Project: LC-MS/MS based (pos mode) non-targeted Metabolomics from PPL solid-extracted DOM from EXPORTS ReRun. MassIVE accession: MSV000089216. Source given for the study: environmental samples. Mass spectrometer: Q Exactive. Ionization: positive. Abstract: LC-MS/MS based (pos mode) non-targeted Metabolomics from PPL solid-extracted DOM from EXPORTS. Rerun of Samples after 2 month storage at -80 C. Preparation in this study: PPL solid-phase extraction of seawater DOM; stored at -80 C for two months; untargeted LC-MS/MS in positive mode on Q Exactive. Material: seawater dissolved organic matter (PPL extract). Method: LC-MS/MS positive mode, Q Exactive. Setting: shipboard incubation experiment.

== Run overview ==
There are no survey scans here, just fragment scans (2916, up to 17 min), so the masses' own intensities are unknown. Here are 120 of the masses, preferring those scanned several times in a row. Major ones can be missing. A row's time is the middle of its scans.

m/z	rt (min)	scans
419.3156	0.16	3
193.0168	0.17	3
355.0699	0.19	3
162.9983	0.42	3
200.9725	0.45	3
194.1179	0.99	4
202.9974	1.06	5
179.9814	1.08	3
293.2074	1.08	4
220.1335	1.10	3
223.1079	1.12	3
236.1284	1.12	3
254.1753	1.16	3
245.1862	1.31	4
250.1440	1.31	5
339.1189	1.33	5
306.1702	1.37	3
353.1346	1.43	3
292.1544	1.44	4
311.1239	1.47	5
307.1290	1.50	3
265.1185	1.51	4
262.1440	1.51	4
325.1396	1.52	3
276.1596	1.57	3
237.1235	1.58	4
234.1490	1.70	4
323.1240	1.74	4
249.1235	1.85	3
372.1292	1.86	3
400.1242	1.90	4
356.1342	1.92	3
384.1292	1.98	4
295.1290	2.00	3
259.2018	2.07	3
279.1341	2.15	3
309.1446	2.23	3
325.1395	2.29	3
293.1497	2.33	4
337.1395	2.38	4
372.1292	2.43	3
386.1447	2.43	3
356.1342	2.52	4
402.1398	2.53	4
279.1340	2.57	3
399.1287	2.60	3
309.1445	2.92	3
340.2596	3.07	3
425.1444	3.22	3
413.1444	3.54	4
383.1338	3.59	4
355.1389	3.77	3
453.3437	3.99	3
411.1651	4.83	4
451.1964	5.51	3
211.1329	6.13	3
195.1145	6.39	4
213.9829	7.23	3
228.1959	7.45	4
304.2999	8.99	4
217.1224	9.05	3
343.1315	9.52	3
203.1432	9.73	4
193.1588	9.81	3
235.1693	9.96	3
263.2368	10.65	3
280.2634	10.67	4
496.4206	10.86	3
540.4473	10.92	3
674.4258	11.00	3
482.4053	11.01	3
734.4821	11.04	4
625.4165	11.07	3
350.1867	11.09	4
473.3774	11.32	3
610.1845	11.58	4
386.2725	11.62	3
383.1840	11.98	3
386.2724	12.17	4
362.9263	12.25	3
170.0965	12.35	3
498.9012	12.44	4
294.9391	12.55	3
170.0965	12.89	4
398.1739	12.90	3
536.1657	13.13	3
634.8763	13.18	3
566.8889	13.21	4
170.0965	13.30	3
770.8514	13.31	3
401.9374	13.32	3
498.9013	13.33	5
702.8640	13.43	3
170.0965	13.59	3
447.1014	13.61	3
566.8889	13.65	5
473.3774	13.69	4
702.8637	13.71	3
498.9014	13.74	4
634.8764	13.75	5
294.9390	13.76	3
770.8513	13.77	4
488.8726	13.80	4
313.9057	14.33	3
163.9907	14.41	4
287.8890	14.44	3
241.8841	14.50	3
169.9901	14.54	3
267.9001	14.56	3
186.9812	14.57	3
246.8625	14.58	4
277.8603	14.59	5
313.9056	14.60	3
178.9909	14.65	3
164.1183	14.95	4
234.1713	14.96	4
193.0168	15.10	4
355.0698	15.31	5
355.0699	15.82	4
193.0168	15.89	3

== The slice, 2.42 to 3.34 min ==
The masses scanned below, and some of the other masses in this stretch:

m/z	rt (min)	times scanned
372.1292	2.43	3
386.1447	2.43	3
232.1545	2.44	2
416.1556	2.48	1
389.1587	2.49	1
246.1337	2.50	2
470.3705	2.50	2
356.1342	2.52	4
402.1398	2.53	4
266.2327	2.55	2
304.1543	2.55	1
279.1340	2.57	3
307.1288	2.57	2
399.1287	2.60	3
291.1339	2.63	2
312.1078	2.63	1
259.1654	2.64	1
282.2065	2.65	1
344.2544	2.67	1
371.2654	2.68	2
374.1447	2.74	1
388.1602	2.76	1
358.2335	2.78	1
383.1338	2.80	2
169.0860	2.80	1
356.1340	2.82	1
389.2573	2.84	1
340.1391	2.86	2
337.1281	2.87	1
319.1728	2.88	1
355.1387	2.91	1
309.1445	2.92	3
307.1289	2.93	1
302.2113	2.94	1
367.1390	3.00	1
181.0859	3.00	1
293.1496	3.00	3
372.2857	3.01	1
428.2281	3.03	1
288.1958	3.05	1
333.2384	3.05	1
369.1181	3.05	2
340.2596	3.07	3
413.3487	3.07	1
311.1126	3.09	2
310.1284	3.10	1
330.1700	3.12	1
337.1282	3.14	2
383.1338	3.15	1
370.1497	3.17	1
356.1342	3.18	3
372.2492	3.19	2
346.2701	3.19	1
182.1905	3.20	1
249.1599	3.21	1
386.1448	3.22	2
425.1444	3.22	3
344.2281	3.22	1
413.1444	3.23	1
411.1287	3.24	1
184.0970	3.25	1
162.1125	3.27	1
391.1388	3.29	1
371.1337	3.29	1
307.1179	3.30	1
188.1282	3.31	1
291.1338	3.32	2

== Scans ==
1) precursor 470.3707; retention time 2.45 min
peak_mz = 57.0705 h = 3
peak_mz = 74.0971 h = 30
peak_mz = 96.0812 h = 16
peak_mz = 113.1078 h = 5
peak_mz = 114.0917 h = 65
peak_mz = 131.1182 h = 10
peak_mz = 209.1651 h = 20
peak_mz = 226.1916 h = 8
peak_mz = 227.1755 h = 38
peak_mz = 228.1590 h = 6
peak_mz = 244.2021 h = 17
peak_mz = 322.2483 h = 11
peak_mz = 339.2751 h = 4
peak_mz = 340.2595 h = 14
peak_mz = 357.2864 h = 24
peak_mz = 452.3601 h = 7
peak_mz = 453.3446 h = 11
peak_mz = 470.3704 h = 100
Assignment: Best ion formula, uncertain: C24H48N5O4+.
Fragment ions:
57.0705 = C4H9+
74.0971 = C4H12N+
96.0812 = C6H10N+
113.1078 = C6H13N2+
114.0917 = C6H12NO+
131.1182 = C6H15N2O+
209.1651 = C12H21N2O+
226.1916 = C12H24N3O+
227.1755 = C12H23N2O2+
244.2021 = C12H26N3O2+
357.2864 = C18H37N4O3+ (C6H11NO lost)
452.3601 = C24H46N5O3+ (H2O lost)
453.3446 = C24H45N4O4+ (NH3 lost)
470.3704 = C24H48N5O4+ (precursor)

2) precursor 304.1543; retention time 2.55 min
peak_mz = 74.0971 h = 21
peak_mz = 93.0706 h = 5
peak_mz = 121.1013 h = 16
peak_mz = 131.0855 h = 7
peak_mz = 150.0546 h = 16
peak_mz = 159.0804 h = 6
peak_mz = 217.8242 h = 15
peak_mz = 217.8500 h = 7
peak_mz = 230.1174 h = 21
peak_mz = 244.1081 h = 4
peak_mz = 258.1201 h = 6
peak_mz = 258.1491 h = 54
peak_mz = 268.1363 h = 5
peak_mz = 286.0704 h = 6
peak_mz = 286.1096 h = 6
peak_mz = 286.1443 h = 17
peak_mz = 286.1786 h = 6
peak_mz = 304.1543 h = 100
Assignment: Ion C17H22NO4+, likely [M+H]+ of C17H21NO4; structure open.
Fragment ions:
74.0971 = C4H12N+
93.0706 = C7H9+
121.1013 = C9H13+ (C8H9NO4 lost)
131.0855 = C10H11+ (C7H11NO4 lost)
150.0546 = C8H8NO2+ (C9H14O2 lost)
159.0804 = C11H11O+ (C6H11NO3 lost)
230.1174 = C14H16NO2+ (C3H6O2 lost)
258.1491 = C16H20NO2+ (CH2O2 lost)
286.1443 = C17H20NO3+ (H2O lost)
304.1543 = C17H22NO4+ (precursor)

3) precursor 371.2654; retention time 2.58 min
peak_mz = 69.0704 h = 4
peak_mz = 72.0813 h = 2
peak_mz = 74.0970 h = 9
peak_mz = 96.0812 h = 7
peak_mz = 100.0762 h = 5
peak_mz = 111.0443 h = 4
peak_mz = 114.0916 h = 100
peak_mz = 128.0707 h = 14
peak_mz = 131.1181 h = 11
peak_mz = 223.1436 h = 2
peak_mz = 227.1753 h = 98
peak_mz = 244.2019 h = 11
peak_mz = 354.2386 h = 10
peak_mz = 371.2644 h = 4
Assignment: Ion C18H35N4O4+, likely [M+H]+ of C18H34N4O4; structure open. Likely class: Fatty Acyls.
Fragment ions:
74.0970 = C4H12N+
96.0812 = C6H10N+
100.0762 = C5H10NO+
111.0443 = C6H7O2+
114.0916 = C6H12NO+
128.0707 = C6H10NO2+
131.1181 = C6H15N2O+
227.1753 = C12H23N2O2+ (C6H12N2O2 lost)
244.2019 = C12H26N3O2+ (C6H9NO2 lost)
371.2644 = C18H35N4O4+ (precursor)
Candidates for C18H34N4O4 [M+H]+, with the chance of each:
NC(=O)CCCCCNC(=O)CCCCCNC(=O)CCCCC(N)=O (in silico), p=22%
none of these, p=78%

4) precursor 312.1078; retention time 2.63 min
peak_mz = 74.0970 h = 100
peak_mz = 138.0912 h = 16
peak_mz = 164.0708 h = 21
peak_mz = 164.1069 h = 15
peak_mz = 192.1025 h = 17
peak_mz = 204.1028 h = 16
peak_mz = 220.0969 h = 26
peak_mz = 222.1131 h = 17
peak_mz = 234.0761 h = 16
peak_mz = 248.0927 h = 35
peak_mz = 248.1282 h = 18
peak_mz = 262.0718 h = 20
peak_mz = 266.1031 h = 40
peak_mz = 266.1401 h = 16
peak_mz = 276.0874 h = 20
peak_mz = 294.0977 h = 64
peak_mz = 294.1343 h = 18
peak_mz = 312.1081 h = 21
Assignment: Ion C14H18NO7+, likely [M+H]+ of C14H17NO7; structure open.
Fragment ions:
74.0970 = C4H12N+
138.0912 = C8H12NO+ (C6H6O6 lost)
164.0708 = C9H10NO2+ (C5H8O5 lost)
164.1069 = C10H14NO+ (C4H4O6 lost)
192.1025 = C11H14NO2+ (C3H4O5 lost)
204.1028 = C12H14NO2+ (C2H4O5 lost)
220.0969 = C12H14NO3+ (C2H4O4 lost)
222.1131 = C12H16NO3+ (C2H2O4 lost)
234.0761 = C12H12NO4+ (C2H6O3 lost)
248.0927 = C13H14NO4+ (CH2O2 + H2O lost)
262.0718 = C13H12NO5+
266.1031 = C13H16NO5+ (CH2O2 lost)
276.0874 = C14H14NO5+ (2 H2O lost)
294.0977 = C14H16NO6+ (H2O lost)
312.1081 = C14H18NO7+ (precursor)
Candidates for C14H17NO7 [M+H]+, with the chance of each:
O=C(O)CCC(NC(Cc1ccc(O)cc1)C(=O)O)C(=O)O, p=27%
Dhurrin, N#CC(OC1OC(CO)C(O)C(O)C1O)c1ccc(O)cc1, p=6%
none of these, p=67%

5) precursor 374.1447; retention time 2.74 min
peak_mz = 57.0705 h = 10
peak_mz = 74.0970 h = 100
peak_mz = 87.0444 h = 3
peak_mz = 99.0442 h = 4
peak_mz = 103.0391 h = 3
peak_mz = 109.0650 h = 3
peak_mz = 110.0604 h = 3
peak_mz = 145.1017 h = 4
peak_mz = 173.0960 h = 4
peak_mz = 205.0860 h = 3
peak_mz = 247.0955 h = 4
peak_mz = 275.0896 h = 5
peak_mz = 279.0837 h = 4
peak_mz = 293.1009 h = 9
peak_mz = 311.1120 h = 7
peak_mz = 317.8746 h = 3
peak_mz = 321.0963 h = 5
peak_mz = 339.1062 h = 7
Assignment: The ion is C16H24NO9+. This ion alone may not settle the call.
Fragment ions:
57.0705 = C4H9+
74.0970 = C4H12N+

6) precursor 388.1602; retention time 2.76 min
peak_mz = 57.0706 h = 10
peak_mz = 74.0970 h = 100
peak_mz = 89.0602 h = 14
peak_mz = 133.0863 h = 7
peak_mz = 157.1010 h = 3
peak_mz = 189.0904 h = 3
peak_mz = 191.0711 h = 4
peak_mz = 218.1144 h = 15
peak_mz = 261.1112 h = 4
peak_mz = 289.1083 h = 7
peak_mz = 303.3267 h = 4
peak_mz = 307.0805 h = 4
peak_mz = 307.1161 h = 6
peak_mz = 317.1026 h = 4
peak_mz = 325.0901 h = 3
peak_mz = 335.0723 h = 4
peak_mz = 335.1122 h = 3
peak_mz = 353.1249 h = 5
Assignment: The ion is C17H26NO9+.
Fragment ions:
57.0706 = C4H9+
89.0602 = C4H9O2+
133.0863 = C6H13O3+
289.1083 = C16H17O5+
317.1026 = C17H17O6+
353.1249 = C17H21O8+ (H2O + NH3 lost)

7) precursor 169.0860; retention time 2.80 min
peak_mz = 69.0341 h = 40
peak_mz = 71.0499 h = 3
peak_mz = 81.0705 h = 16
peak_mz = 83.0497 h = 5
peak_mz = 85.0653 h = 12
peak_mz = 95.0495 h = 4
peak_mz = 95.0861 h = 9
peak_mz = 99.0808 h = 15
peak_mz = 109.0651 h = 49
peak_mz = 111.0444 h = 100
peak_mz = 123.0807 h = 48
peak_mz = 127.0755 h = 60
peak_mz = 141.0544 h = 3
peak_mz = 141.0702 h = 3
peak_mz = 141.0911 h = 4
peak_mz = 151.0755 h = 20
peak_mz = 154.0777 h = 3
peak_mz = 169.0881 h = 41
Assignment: The ion is C9H13O3+.
Fragment ions:
69.0341 = C4H5O+ (C5H8O2 lost)
81.0705 = C6H9+ (C3H4O3 lost)
83.0497 = C5H7O+ (C4H6O2 lost)
85.0653 = C5H9O+ (C4H4O2 lost)
95.0861 = C7H11+ (C2H2O3 lost)
99.0808 = C6H11O+ (C3H2O2 lost)
109.0651 = C7H9O+ (C2H4O2 lost)
111.0444 = C6H7O2+ (C3H6O lost)
123.0807 = C8H11O+ (CH2O2 lost)
127.0755 = C7H11O2+ (C2H2O lost)
151.0755 = C9H11O2+ (H2O lost)
169.0881 = C9H13O3+ (precursor)
Candidates for C9H12O3 [M+H]+, with the chance of each:
3-methyl-2-(3-oxobutyl)-2H-furan-5-one, CC(=O)CCC1OC(=O)C=C1C, p=18%
Epoxyoxophorone, CC1(C)CC(=O)C2OC2(C)C1=O, p=4%
2-(3-oxobutyl)cyclopentane-1,3-dione, CC(=O)CCC1C(=O)CCC1=O, p=3%
CC(=O)CCC1=C(C)COC1=O (in silico), p=3%
none of these, p=72%

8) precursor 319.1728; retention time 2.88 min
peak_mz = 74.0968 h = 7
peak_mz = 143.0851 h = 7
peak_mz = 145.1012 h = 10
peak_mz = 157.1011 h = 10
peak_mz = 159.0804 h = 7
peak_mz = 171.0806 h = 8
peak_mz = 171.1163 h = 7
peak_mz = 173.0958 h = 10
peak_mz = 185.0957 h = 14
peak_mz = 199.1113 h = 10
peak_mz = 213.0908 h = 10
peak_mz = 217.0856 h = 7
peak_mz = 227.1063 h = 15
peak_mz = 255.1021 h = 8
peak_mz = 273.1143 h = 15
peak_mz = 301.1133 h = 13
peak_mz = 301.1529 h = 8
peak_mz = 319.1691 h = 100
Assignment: Likely calcium adduct ion: CaC13H31N2O2S+.

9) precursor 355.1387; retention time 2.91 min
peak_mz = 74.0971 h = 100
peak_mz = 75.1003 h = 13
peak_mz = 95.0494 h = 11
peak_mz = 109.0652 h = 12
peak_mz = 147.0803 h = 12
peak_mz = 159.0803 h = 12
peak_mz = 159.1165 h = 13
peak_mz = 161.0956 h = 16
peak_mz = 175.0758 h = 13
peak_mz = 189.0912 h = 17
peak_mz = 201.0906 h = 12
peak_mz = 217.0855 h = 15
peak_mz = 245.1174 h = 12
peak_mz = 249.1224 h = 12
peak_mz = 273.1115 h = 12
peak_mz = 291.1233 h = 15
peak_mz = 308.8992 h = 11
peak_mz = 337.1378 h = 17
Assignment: The ion is C17H23O8+. This ion alone may not settle the call.

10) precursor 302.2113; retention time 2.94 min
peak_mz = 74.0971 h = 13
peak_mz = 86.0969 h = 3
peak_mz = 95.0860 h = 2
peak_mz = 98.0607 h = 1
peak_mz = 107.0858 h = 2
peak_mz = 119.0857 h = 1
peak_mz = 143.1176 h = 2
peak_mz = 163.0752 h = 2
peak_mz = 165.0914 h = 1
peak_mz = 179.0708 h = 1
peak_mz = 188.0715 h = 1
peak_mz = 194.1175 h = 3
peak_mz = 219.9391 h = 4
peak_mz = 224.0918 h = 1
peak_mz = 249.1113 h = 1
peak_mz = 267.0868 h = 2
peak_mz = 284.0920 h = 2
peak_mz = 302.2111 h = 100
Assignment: Best ion formula, uncertain: C19H28NO2+.
Fragment ions:
74.0971 = C4H12N+
86.0969 = C5H12N+
95.0860 = C7H11+
98.0607 = C5H8NO+
107.0858 = C8H11+ (C11H17NO2 lost)
119.0857 = C9H11+ (C10H17NO2 lost)
163.0752 = C10H11O2+ (C9H17N lost)
165.0914 = C10H13O2+ (C9H15N lost)
188.0715 = C11H10NO2+ (C8H18 lost)
194.1175 = C11H16NO2+ (C8H12 lost)
302.2111 = C19H28NO2+ (precursor)

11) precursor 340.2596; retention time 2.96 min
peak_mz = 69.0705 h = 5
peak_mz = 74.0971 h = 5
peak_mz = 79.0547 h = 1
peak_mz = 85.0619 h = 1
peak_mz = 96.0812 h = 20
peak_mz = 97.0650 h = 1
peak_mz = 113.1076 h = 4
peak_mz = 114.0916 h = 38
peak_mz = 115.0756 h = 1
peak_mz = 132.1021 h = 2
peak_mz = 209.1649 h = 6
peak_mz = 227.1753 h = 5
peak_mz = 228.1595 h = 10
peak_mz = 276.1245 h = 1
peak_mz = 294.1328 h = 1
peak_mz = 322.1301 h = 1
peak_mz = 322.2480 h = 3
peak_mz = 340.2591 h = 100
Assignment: The ion is C18H34N3O3+.
Fragment ions:
69.0705 = C5H9+
74.0971 = C4H12N+
96.0812 = C6H10N+
113.1076 = C6H13N2+
114.0916 = C6H12NO+
132.1021 = C6H14NO2+
209.1649 = C12H21N2O+ (C6H13NO2 lost)
227.1753 = C12H23N2O2+ (C6H11NO lost)
228.1595 = C12H22NO3+ (C6H12N2 lost)
340.2591 = C18H34N3O3+ (precursor)

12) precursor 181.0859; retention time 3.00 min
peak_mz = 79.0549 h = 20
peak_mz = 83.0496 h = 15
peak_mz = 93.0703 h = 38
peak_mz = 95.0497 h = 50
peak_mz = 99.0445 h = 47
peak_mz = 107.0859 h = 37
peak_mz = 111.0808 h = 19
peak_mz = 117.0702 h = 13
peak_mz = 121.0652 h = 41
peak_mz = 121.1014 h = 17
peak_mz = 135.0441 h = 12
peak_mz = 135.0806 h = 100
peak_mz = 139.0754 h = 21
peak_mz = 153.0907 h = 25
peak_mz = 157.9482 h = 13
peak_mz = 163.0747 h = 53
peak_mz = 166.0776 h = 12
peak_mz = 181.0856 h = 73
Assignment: The ion is C10H13O3+.
Fragment ions:
79.0549 = C6H7+ (C4H6O3 lost)
83.0496 = C5H7O+ (C5H6O2 lost)
93.0703 = C7H9+ (C3H4O3 lost)
95.0497 = C6H7O+ (C4H6O2 lost)
99.0445 = C5H7O2+ (C5H6O lost)
107.0859 = C8H11+ (C2H2O3 lost)
111.0808 = C7H11O+ (C3H2O2 lost)
117.0702 = C9H9+ (CH2O2 + H2O lost)
121.0652 = C8H9O+ (C2H4O2 lost)
135.0441 = C8H7O2+ (C2H6O lost)
135.0806 = C9H11O+ (CH2O2 lost)
139.0754 = C8H11O2+ (C2H2O lost)
153.0907 = C9H13O2+ (CO lost)
181.0856 = C10H13O3+ (precursor)

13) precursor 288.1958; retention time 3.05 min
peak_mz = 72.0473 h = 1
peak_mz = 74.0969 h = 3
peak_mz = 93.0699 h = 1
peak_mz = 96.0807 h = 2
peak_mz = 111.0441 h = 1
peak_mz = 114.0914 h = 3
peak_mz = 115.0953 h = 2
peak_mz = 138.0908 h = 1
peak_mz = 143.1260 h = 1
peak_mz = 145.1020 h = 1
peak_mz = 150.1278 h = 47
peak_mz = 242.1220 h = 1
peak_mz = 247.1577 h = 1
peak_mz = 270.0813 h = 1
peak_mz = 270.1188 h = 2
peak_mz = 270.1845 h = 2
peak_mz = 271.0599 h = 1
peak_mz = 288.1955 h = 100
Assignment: The ion is C18H26NO2+.
Fragment ions:
74.0969 = C4H12N+
114.0914 = C6H12NO+ (C12H14O lost)
150.1278 = C10H16N+ (C8H10O2 lost)
288.1955 = C18H26NO2+ (precursor)

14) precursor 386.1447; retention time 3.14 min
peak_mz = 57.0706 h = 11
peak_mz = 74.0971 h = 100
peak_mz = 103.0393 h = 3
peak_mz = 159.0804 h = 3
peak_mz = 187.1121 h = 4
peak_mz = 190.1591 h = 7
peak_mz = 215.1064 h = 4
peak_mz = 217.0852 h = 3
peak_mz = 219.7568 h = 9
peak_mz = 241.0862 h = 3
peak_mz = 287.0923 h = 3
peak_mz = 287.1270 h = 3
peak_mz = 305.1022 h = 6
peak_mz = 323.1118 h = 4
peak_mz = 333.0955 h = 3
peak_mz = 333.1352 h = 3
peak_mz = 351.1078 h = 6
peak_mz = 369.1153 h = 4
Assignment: Best ion formula, uncertain: C17H24NO9+. A better scan would help confirm this.
Fragment ions:
57.0706 = C4H9+
187.1121 = C13H15O+ (C4H9NO8 lost)
190.1591 = C13H20N+ (C4H4O9 lost)
215.1064 = C14H15O2+ (C3H9NO7 lost)
305.1022 = C16H17O6+
351.1078 = C17H19O8+ (H2O + NH3 lost)

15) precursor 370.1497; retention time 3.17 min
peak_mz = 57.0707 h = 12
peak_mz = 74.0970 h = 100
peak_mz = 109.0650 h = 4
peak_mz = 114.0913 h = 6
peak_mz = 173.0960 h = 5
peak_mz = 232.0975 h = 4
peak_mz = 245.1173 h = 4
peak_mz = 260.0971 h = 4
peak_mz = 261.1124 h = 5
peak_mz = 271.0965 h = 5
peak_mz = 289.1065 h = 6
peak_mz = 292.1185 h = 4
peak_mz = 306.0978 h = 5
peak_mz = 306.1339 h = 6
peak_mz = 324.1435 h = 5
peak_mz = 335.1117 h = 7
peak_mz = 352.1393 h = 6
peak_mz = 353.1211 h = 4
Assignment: Best ion formula, uncertain: C17H24NO8+.
Fragment ions:
57.0707 = C4H9+
74.0970 = C4H12N+
114.0913 = C6H12NO+
173.0960 = C12H13O+ (C5H11NO7 lost)
245.1173 = C15H17O3+ (C2H7NO5 lost)
261.1124 = C15H17O4+ (C2H7NO4 lost)
271.0965 = C16H15O4+
292.1185 = C15H18NO5+ (C2H6O3 lost)
306.0978 = C15H16NO6+
306.1339 = C16H20NO5+ (CH2O2 + H2O lost)
352.1393 = C17H22NO7+ (H2O lost)

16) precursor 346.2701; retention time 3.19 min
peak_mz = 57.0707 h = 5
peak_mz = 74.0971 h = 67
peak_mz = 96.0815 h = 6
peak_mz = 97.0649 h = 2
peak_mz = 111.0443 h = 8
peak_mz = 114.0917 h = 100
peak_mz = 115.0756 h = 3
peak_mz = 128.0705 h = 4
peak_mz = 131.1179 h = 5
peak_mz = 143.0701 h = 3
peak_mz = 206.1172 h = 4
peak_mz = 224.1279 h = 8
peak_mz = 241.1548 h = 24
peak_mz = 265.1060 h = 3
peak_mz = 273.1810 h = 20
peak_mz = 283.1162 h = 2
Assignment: Small ions: 114.0917 C6H12NO+, 111.0443 C6H7O2+, 96.0815 C6H10N+, 74.0971 C4H12N+. Formula candidates: C17H36N3O4+, score 0.46. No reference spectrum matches.

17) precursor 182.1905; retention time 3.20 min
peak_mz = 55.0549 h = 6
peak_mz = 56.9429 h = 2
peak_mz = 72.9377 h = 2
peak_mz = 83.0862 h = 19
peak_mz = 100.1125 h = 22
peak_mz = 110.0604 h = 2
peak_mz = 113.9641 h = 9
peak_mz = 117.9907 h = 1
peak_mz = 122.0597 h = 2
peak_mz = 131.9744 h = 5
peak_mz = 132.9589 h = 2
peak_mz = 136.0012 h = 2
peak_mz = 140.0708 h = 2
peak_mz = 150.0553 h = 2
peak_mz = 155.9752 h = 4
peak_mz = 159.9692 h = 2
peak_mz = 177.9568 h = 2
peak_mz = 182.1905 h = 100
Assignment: The ion is C12H24N+. A better scan would help confirm this.
Fragment ions:
55.0549 = C4H7+ (C8H17N lost)
83.0862 = C6H11+ (C6H13N lost)
100.1125 = C6H14N+ (C6H10 lost)
182.1905 = C12H24N+ (precursor)

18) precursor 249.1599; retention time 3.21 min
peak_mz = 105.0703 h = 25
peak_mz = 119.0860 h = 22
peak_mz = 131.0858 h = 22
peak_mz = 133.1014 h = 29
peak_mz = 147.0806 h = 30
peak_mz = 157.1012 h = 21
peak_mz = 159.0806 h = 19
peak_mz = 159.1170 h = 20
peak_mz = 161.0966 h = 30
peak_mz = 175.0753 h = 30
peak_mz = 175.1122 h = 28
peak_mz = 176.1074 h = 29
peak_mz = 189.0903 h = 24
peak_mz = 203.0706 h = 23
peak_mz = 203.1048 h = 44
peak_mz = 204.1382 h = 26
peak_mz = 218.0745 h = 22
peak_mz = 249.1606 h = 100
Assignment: Mass differences fit CH3NO to 204.1382. Small ions: 159.1170 C12H15+, 159.0806 C11H11O+, 157.1012 C12H13+, 147.0806 C10H11O+, 133.1014 C10H13+, 131.0858 C10H11+, 119.0860 C9H11+, 105.0703 C8H9+. No confident formula. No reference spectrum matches.

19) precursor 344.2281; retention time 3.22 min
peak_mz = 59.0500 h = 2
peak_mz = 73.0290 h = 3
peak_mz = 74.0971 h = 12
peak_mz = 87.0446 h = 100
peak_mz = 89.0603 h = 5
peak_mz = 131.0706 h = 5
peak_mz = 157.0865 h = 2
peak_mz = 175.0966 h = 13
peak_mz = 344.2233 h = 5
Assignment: Tentatively heptaethylene glycol, OCCOCCOCCOCCOCCOCCOCCO (C14H30O8, [M+NH4]+).
Fragment ions:
87.0446 = C4H7O2+
89.0603 = C4H9O2+
131.0706 = C6H11O3+
175.0966 = C8H15O4+
Candidates for C14H30O8 [M+NH4]+, with the chance of each:
heptaethylene glycol, OCCOCCOCCOCCOCCOCCOCCO, p=64%
none of these, p=36%

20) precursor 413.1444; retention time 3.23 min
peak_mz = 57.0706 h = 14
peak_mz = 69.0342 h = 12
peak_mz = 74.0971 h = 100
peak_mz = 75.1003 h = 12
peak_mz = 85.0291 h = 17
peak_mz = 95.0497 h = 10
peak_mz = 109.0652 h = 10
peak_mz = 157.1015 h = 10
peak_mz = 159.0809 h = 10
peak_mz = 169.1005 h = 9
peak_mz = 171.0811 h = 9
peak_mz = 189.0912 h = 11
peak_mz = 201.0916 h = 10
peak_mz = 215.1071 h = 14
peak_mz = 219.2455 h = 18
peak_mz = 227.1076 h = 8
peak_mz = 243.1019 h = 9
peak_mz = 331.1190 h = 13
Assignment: The ion is C19H25O10+. A better scan would help confirm this. Much of the strong signal is not assigned to this ion.

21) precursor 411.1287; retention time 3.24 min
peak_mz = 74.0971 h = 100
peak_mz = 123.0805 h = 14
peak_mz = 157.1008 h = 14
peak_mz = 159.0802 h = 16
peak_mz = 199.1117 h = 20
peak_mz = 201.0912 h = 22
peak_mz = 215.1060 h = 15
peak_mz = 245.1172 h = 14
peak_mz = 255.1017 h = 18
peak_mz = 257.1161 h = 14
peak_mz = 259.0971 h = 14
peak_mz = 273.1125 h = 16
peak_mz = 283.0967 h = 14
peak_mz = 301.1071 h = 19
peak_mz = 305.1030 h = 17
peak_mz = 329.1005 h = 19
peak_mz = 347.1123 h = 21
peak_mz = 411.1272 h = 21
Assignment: Ion C19H23O10+, likely [M+H]+ of C19H22O10; structure open. A better scan would help confirm this.
Fragment ions:
123.0805 = C8H11O+
157.1008 = C12H13+
159.0802 = C11H11O+
199.1117 = C14H15O+
201.0912 = C13H13O2+
245.1172 = C15H17O3+ (C4H6O7 lost)
255.1017 = C16H15O3+ (C3H8O7 lost)
259.0971 = C15H15O4+ (C4H8O6 lost)
273.1125 = C16H17O4+ (C3H6O6 lost)
283.0967 = C17H15O4+
301.1071 = C17H17O5+ (C2H6O5 lost)
305.1030 = C16H17O6+ (C3H6O4 lost)
411.1272 = C19H23O10+ (precursor)

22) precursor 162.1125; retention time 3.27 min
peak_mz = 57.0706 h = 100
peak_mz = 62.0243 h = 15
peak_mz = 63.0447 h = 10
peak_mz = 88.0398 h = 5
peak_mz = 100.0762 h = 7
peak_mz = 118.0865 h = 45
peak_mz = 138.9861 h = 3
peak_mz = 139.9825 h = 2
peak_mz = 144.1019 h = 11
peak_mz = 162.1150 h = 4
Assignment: The ion is C7H16NO3+.
Fragment ions:
57.0706 = C4H9+ (C3H7NO3 lost)
62.0243 = CH4NO2+ (C6H12O lost)
63.0447 = C2H7O2+ (C5H9NO lost)
88.0398 = C3H6NO2+ (C4H10O lost)
100.0762 = C5H10NO+ (C2H6O2 lost)
118.0865 = C5H12NO2+ (C2H4O lost)
144.1019 = C7H14NO2+ (H2O lost)

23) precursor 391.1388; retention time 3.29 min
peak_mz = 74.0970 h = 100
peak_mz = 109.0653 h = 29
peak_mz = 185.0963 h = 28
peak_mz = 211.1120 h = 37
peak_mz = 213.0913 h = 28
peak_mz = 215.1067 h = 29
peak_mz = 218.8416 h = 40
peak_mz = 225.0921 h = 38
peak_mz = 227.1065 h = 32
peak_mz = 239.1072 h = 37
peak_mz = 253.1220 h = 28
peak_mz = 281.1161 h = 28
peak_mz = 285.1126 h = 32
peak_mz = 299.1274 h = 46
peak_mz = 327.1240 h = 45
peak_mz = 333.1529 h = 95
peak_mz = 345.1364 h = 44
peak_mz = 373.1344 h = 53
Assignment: The ion is C20H23O8+.
Fragment ions:
109.0653 = C7H9O+
185.0963 = C13H13O+
211.1120 = C15H15O+ (C5H8O7 lost)
213.0913 = C14H13O2+ (C6H10O6 lost)
215.1067 = C14H15O2+ (C6H8O6 lost)
225.0921 = C15H13O2+ (C5H10O6 lost)
227.1065 = C15H15O2+ (C5H8O6 lost)
239.1072 = C16H15O2+ (C4H8O6 lost)
285.1126 = C17H17O4+ (C3H6O4 lost)
327.1240 = C19H19O5+ (CH2O2 + H2O lost)
Candidates, with the chance of each:
Eurycomanone, C=C1C(O)C2(O)OCC34C(CC5C(C)=CC(=O)C(O)C5(C)C23)OC(=O)C(O)C14O as [M+H-H2O]+, p=18%
CC(=O)OC1CC(c2cc3c(c(C(C)(C)C)c2)C(=O)OC3=O)C(OC(C)=O)O1 as [M+H]+, p=4%
none of these, p=78%

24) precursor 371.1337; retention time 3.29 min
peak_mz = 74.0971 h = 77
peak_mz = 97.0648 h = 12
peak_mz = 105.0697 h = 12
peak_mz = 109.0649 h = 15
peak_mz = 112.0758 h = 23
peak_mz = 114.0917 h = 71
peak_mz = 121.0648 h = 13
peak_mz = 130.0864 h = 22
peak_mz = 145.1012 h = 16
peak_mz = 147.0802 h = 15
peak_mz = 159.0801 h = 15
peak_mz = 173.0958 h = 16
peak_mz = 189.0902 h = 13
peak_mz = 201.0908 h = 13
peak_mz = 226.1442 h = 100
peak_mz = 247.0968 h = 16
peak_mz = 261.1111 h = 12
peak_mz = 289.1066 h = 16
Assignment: The ion is C17H23O9+. A better scan would help confirm this.

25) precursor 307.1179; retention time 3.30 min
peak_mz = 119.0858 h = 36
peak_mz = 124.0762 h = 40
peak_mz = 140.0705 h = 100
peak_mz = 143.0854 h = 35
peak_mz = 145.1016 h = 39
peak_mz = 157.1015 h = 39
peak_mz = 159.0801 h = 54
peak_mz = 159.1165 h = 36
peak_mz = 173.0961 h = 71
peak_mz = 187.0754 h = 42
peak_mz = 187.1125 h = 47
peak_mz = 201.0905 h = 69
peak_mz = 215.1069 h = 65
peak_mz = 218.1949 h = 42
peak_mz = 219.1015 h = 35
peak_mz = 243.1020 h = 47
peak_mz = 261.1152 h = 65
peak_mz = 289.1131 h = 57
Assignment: Mass differences fit CH2O2 + H2O to 243.1020. Small ions: 157.1015 C12H13+, 145.1016 C11H13+, 124.0762 C7H10NO+, 119.0858 C9H11+. No confident formula. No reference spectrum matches.

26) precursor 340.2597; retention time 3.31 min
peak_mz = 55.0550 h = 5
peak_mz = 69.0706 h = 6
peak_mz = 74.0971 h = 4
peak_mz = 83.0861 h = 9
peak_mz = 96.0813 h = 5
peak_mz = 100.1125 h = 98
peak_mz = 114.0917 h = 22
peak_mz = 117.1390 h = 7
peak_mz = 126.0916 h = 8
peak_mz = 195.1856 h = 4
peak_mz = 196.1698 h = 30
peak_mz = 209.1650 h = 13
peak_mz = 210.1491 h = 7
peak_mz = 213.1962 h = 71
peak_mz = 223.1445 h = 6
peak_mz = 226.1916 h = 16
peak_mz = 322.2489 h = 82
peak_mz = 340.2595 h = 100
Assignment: Ion C18H34N3O3+, likely [M+H]+ of C18H33N3O3; structure open.
Fragment ions:
55.0550 = C4H7+
69.0706 = C5H9+
83.0861 = C6H11+
96.0813 = C6H10N+
100.1125 = C6H14N+
114.0917 = C6H12NO+
117.1390 = C6H17N2+
126.0916 = C7H12NO+
195.1856 = C12H23N2+ (C6H11NO3 lost)
196.1698 = C12H22NO+ (C6H12N2O2 lost)
209.1650 = C12H21N2O+ (C6H13NO2 lost)
210.1491 = C12H20NO2+ (C6H14N2O lost)
213.1962 = C12H25N2O+ (C6H9NO2 lost)
223.1445 = C12H19N2O2+ (C6H15NO lost)
226.1916 = C12H24N3O+ (C6H10O2 lost)
340.2595 = C18H34N3O3+ (precursor)
Candidates for C18H33N3O3 [M+H]+, with the chance of each:
O=C1CCCCCNC(=O)CCCCC(=O)NCCCCCCN1 (in silico), p=17%
O=C1CCCCCNC(=O)CCCCCNC(=O)CCCCCN1, p=12%
none of these, p=71%

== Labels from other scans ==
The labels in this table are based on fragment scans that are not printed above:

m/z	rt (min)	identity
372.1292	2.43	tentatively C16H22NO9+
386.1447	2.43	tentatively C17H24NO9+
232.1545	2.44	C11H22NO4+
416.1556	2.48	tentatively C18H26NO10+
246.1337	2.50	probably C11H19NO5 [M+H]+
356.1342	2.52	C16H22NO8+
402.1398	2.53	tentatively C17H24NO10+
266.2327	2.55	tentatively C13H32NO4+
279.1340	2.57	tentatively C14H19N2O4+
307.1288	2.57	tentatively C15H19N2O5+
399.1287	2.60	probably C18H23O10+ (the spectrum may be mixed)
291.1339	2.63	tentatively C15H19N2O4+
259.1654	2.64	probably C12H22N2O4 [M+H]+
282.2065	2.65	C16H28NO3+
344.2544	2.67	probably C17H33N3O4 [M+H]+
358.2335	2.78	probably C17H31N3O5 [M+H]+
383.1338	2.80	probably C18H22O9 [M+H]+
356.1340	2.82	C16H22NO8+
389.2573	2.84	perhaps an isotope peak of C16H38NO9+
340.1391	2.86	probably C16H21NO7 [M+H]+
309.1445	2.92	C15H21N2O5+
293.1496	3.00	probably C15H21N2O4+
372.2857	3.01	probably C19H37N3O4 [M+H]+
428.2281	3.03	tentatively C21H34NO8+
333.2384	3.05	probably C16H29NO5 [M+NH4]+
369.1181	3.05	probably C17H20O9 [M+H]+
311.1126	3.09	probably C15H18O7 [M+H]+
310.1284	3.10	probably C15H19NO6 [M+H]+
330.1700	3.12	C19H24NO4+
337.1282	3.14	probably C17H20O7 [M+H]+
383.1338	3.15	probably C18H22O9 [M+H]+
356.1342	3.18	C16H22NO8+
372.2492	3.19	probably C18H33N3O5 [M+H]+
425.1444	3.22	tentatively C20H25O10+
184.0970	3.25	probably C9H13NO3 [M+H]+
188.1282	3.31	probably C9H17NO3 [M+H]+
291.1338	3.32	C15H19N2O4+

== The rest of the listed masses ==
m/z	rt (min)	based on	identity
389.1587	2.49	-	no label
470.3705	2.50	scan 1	tentatively C24H48N5O4+
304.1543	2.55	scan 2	probably C17H21NO4 [M+H]+
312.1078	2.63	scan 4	probably C14H17NO7 [M+H]+
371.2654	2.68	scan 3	probably C18H34N4O4 [M+H]+
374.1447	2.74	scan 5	probably C16H24NO9+
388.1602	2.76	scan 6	C17H26NO9+
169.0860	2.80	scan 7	C9H13O3+
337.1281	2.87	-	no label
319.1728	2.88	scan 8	probably a calcium adduct ion
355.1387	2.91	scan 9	probably C17H23O8+
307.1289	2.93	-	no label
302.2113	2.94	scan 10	tentatively C19H28NO2+
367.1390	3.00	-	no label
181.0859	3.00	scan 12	C10H13O3+
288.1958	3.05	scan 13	C18H26NO2+
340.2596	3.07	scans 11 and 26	probably C18H33N3O3 [M+H]+
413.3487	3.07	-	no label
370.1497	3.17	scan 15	tentatively C17H24NO8+
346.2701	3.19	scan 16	no label
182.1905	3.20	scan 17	probably C12H24N+
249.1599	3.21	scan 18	no label
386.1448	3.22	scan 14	tentatively C17H24NO9+
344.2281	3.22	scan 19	tentatively heptaethylene glycol, C14H30O8 [M+NH4]+, usually a lab contaminant
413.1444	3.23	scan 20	probably C19H25O10+ (the spectrum may be mixed)
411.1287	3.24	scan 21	probably C19H22O10 [M+H]+
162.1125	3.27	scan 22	C7H16NO3+
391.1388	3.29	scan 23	C20H23O8+
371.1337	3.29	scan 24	probably C17H23O9+
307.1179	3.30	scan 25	no label